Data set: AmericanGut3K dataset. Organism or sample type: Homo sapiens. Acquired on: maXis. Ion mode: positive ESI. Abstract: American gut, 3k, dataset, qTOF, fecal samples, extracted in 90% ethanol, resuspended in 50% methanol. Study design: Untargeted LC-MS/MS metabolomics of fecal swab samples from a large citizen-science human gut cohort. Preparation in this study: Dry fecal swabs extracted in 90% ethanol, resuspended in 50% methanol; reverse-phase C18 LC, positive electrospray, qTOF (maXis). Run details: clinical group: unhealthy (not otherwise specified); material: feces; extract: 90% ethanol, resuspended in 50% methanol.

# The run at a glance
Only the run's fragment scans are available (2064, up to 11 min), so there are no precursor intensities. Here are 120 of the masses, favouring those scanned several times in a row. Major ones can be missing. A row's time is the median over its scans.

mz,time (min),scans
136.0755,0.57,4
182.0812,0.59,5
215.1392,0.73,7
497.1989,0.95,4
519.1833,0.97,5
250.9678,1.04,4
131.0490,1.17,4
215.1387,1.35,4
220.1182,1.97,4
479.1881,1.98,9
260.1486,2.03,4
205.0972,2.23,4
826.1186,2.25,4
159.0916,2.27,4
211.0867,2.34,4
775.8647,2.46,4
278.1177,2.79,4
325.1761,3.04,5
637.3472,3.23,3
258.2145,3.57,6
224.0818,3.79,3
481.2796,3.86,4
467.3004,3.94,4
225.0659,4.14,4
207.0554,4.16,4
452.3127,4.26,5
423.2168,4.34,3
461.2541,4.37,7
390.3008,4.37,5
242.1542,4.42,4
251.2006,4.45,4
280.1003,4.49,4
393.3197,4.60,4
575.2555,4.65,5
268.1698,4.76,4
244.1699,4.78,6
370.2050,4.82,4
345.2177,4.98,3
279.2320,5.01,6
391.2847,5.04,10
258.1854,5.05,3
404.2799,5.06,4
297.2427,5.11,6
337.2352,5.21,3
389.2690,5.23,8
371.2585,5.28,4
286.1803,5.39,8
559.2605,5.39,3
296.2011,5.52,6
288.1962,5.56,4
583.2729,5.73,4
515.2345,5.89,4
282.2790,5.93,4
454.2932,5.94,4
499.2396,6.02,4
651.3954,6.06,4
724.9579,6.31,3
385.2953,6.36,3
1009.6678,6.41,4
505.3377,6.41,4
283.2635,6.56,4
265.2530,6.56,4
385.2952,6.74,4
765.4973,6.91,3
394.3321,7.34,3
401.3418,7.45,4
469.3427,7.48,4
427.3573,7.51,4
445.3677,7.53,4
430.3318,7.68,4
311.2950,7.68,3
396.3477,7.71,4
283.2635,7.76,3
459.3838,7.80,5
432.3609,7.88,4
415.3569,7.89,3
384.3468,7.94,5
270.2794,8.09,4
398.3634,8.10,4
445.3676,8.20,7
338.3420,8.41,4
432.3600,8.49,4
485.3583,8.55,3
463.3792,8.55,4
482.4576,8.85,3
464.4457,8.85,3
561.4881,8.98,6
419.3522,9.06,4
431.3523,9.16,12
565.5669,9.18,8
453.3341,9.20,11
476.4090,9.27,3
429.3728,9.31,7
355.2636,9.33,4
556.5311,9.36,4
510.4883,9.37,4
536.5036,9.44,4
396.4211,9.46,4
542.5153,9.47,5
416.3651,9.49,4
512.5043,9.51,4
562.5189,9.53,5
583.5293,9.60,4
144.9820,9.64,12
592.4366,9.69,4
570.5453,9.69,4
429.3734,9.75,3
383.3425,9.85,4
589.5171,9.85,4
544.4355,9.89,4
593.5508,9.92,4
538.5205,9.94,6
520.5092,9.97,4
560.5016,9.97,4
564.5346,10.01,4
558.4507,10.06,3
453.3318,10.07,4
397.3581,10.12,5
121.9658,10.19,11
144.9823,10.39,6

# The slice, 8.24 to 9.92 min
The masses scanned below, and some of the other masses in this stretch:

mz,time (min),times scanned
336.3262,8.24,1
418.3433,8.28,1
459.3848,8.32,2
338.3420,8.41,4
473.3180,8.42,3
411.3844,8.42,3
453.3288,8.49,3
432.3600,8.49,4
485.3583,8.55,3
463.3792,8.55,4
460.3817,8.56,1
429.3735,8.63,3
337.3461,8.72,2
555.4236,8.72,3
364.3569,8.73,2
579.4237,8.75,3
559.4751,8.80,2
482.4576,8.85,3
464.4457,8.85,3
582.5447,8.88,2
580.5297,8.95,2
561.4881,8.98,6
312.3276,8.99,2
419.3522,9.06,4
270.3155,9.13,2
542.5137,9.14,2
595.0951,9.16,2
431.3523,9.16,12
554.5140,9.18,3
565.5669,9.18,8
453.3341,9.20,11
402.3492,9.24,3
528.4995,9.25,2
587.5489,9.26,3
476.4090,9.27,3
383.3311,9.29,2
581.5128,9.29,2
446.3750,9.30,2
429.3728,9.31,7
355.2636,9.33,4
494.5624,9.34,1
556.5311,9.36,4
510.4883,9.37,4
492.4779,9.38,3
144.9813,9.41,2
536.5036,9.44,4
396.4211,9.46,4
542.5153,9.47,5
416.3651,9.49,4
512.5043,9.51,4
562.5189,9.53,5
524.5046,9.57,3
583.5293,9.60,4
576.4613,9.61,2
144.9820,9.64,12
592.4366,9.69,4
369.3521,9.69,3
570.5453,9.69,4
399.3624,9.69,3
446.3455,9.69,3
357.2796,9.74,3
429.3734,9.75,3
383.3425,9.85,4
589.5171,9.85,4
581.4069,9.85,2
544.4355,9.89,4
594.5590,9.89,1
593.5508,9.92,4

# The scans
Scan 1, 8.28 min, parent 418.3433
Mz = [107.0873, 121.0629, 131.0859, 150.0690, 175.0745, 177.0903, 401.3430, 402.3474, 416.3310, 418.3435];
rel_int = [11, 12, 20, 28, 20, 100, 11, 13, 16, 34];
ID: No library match. Ranked ion formulas (unconfirmed): C25H44N3O2+, score 0.10. Fragments with one fitting formula: 131.0859 C10H11+.

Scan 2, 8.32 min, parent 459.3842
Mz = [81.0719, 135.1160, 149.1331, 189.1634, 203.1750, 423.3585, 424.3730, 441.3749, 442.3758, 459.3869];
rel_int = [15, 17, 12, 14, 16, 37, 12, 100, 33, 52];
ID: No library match. No confident formula.

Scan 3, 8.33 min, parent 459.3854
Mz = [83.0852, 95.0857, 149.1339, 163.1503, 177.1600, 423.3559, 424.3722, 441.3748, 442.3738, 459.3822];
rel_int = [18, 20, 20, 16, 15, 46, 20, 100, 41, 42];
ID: Tentative composition C30H51O3+. This scan alone may not settle the call.

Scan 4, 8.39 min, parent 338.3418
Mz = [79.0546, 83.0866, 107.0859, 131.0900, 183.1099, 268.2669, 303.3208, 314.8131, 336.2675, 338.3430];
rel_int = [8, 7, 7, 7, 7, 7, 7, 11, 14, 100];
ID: The ion is C22H44NO+. This scan alone may not settle the call.

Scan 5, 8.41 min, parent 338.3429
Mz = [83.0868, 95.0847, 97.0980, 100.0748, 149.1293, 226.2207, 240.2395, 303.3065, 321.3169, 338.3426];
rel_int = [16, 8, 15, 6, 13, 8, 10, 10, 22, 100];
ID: The ion is C22H44NO+. This scan alone may not settle the call.

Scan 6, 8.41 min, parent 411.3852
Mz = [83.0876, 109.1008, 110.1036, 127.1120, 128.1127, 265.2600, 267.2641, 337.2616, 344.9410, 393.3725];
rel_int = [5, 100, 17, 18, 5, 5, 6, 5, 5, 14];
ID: Ion C26H51O3+, likely [M+H]+ of C26H50O3; structure open. This scan alone may not settle the call. (p = 0.71).
Peak formulas, by exact mass: 109.1008: C8H13+; 127.1120: C8H15O+; 393.3725: C26H49O2+ (H2O lost)

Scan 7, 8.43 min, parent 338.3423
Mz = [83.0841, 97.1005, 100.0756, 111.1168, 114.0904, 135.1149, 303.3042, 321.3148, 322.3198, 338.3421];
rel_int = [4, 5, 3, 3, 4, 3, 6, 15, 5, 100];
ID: Tentatively the lipid FA 22:1 amide (C22H43NO, [M+H]+). (p = 0.50).
Peak formulas, by exact mass: 97.1005: C7H13+; 100.0756: C5H10NO+; 111.1168: C8H15+; 114.0904: C6H12NO+; 303.3042: C22H39+ (H2O + NH3 lost); 321.3148: C22H41O+ (NH3 lost); 338.3421: C22H44NO+ (precursor)

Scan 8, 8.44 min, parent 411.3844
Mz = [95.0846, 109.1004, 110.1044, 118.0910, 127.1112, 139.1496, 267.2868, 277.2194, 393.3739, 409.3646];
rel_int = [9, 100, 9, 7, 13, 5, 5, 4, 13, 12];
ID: The ion is C26H51O3+. This scan alone may not settle the call. (p = 0.92).
Peak formulas, by exact mass: 95.0846: C7H11+; 109.1004: C8H13+; 127.1112: C8H15O+
Chance of each structure for C26H50O3 [M+H]+: 4-(oxolan-2-yl)butan-2-yl octadecanoate, CCCCCCCCCCCCCCCCCC(=O)OC(C)CCC1CCCO1 0.11; octyl (Z,12R)-12-hydroxyoctadec-9-enoate, CCCCCCCCOC(=O)CCCCCCCC=CCC(O)CCCCCC 0.03; something else 0.86

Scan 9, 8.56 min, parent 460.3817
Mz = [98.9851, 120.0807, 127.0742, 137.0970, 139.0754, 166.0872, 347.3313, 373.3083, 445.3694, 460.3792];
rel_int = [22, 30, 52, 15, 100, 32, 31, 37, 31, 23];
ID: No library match. No confident formula. Fragments with one fitting formula: 139.0754 C8H11O2+, 120.0807 C8H10N+.

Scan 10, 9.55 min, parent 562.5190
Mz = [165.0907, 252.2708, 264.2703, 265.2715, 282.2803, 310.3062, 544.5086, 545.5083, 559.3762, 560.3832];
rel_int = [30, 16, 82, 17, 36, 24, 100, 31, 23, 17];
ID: The ion is C36H68NO3+. This scan alone may not settle the call.

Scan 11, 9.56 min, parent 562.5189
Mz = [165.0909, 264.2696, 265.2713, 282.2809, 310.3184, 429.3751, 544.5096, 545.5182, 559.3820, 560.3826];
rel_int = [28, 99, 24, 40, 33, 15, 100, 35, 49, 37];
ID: Ion C36H68NO3+, likely [M+H]+ of C36H67NO3; structure open.

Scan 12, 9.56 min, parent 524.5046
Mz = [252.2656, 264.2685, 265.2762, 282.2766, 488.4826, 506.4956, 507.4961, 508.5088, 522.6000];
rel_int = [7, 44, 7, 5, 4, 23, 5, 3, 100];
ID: The ion is C33H66NO3+. This scan alone may not settle the call.

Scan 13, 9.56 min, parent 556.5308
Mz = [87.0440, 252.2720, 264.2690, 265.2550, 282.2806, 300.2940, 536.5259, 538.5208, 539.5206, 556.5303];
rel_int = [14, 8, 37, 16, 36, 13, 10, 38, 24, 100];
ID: The ion is C34H70NO4+.

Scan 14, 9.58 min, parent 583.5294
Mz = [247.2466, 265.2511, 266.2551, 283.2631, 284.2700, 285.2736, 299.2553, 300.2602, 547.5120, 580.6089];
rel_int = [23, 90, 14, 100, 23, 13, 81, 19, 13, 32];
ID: The ion is C36H71O5+.

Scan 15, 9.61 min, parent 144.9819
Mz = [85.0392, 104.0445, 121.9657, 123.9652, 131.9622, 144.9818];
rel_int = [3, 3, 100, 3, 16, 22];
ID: Likely inorganic or metal-containing ion. (p = 0.80)

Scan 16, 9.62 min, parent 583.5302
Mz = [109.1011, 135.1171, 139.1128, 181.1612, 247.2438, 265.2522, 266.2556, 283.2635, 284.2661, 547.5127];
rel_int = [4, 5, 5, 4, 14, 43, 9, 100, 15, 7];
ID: The ion is C36H71O5+. This scan alone may not settle the call. (p = 0.92).
Peak formulas, by exact mass: 109.1011: C8H13+; 135.1171: C10H15+; 265.2522: C18H33O+; 283.2635: C18H35O2+

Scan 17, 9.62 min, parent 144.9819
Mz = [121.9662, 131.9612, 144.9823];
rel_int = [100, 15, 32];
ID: Tentative composition C2H7ClO3P+. This scan alone may not settle the call. Some main peaks are unassigned, so the spectrum may be mixed.

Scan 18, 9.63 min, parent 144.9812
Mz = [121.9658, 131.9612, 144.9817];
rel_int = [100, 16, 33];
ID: Likely inorganic or metal-containing ion. (p = 0.80)

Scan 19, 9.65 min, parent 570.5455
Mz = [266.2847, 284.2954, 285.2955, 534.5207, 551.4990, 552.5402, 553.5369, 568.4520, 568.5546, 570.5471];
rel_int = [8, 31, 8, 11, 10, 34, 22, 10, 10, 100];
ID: The ion is C35H72NO4+.

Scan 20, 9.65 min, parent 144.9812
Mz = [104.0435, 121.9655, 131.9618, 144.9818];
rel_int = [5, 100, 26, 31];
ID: Likely inorganic or metal-containing ion. (p = 0.80)

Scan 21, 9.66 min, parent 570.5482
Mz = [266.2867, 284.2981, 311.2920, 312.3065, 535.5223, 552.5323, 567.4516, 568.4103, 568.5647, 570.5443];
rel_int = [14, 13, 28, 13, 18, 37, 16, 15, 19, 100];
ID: The ion is C35H72NO4+. This scan alone may not settle the call.

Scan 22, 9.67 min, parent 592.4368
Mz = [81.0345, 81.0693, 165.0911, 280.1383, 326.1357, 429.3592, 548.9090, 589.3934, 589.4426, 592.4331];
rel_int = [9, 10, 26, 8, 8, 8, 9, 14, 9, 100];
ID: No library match. No confident formula. Fragments with one fitting formula: 165.0911 C10H13O2+, 81.0693 C6H9+.

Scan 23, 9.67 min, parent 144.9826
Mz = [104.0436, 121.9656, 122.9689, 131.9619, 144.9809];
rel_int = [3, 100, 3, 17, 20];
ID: Likely inorganic or metal-containing ion. (p = 0.80)

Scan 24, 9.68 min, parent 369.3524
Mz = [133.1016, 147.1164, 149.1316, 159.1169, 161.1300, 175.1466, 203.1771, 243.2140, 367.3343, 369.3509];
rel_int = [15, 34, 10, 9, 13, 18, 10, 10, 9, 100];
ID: Tentative composition C27H45+.

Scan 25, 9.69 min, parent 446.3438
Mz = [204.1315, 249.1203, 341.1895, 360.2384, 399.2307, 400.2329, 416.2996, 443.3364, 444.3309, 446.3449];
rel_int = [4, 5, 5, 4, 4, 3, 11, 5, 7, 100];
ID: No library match. No confident formula.

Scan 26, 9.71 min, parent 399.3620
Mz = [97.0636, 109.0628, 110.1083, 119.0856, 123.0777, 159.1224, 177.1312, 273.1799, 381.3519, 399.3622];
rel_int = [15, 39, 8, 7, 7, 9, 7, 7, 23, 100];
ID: Ion C28H47O+, likely [M+H]+ of C28H46O; structure open.

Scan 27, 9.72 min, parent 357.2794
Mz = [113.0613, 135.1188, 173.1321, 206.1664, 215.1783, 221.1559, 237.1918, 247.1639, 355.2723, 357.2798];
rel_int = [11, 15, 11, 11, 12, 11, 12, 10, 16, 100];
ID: The ion is C24H37O2+. This scan alone may not settle the call.

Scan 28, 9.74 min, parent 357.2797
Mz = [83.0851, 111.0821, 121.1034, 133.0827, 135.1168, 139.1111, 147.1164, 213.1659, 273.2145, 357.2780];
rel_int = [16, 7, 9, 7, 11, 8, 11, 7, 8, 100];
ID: The ion is C24H37O2+. This scan alone may not settle the call.

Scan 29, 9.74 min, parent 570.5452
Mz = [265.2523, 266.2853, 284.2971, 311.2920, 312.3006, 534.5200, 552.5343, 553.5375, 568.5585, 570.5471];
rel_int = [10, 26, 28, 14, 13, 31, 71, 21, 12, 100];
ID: Probably Cer 35:0;O3, C35H71NO4, as [M+H]+.

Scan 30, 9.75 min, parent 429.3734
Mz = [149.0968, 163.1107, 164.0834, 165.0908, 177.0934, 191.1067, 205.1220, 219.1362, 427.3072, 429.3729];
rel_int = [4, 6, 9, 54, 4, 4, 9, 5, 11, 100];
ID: The ion is C29H49O2+. This scan alone may not settle the call. (p = 0.97).
Peak formulas, by exact mass: 149.0968: C10H13O+; 163.1107: C11H15O+; 164.0834: C10H12O2+•; 165.0908: C10H13O2+; 191.1067: C12H15O2+; 205.1220: C13H17O2+; 429.3729: C29H49O2+ (precursor)

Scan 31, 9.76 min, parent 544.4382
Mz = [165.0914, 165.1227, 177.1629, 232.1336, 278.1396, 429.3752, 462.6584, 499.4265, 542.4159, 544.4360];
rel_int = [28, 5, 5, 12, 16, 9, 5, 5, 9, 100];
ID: Tentative composition C34H58NO4+. This scan alone may not settle the call.

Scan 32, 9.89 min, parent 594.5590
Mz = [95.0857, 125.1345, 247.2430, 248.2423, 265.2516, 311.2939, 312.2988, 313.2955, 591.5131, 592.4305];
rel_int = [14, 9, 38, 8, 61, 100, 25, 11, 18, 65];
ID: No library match. No confident formula. Fragments with one fitting formula: 95.0857 C7H11+.

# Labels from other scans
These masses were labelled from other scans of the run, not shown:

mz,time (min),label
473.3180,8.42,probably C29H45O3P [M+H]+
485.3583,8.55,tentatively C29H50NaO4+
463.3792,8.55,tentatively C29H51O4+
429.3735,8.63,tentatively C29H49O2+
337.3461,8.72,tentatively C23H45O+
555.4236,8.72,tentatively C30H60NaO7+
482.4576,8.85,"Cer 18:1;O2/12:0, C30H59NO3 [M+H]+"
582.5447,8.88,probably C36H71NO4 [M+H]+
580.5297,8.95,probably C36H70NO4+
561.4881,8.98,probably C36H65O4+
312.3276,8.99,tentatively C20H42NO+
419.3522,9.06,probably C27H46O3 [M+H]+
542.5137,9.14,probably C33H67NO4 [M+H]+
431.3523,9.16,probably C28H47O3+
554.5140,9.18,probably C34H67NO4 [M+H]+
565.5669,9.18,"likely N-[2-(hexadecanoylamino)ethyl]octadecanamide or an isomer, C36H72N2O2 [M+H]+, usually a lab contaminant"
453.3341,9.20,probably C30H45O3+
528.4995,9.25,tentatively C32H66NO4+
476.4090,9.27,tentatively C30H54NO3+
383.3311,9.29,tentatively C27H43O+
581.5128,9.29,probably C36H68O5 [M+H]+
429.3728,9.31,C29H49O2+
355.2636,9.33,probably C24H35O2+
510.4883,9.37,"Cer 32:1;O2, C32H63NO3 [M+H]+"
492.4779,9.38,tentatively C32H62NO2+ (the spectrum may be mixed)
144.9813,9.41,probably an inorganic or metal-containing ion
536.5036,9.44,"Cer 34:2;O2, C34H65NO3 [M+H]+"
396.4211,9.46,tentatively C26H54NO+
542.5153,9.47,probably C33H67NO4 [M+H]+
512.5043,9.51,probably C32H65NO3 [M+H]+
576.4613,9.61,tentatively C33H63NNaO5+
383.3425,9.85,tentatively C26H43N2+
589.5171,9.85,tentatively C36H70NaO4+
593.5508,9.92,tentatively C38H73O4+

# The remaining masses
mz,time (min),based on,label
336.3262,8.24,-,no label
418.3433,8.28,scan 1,no label
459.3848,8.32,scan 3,tentatively C30H51O3+
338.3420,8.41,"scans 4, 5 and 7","tentatively FA 22:1 amide, C22H43NO [M+H]+, usually a lab contaminant"
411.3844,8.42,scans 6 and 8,probably C26H50O3 [M+H]+
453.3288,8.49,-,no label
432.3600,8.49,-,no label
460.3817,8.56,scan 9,no label
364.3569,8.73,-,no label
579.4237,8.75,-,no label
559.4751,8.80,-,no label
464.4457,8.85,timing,probably [M+H-H2O]+ of the molecule that gives 482.4576 (Cer 18:1;O2/12:0)
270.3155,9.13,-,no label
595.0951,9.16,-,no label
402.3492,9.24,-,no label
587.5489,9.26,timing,"probably [M+Na]+ of the molecule that gives 565.5669 (likely N-[2-(hexadecanoylamino)ethyl]octadecanamide or an isomer), usually a lab contaminant"
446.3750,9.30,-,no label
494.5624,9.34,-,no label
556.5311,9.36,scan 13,probably C34H70NO4+
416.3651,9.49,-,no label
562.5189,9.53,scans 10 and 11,probably C36H67NO3 [M+H]+
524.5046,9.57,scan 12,probably C33H66NO3+
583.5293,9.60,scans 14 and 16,probably C36H71O5+
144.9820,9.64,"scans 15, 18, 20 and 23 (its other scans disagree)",probably an inorganic or metal-containing ion
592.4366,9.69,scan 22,no label
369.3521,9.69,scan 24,tentatively C27H45+
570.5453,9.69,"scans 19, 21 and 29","likely Cer 35:0;O3, C35H71NO4 [M+H]+"
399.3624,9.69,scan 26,probably C28H46O [M+H]+
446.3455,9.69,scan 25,no label
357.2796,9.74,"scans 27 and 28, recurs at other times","probably C24H37O2+ (perhaps background, or a peak's tail)"
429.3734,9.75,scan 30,probably C29H49O2+
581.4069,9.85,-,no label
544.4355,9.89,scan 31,tentatively C34H58NO4+
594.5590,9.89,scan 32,no label

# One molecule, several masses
- At 8.85 min, 2 masses probably come from one molecule, Cer 18:1;O2/12:0 (C30H59NO3): 482.4576 [M+H]+ and 464.4457 [M+H-H2O]+.
- At 9.18 min, 2 masses probably come from one molecule, likely N-[2-(hexadecanoylamino)ethyl]octadecanamide or an isomer (C36H72N2O2), usually a lab contaminant: 565.5669 [M+H]+ and 587.5489 [M+Na]+.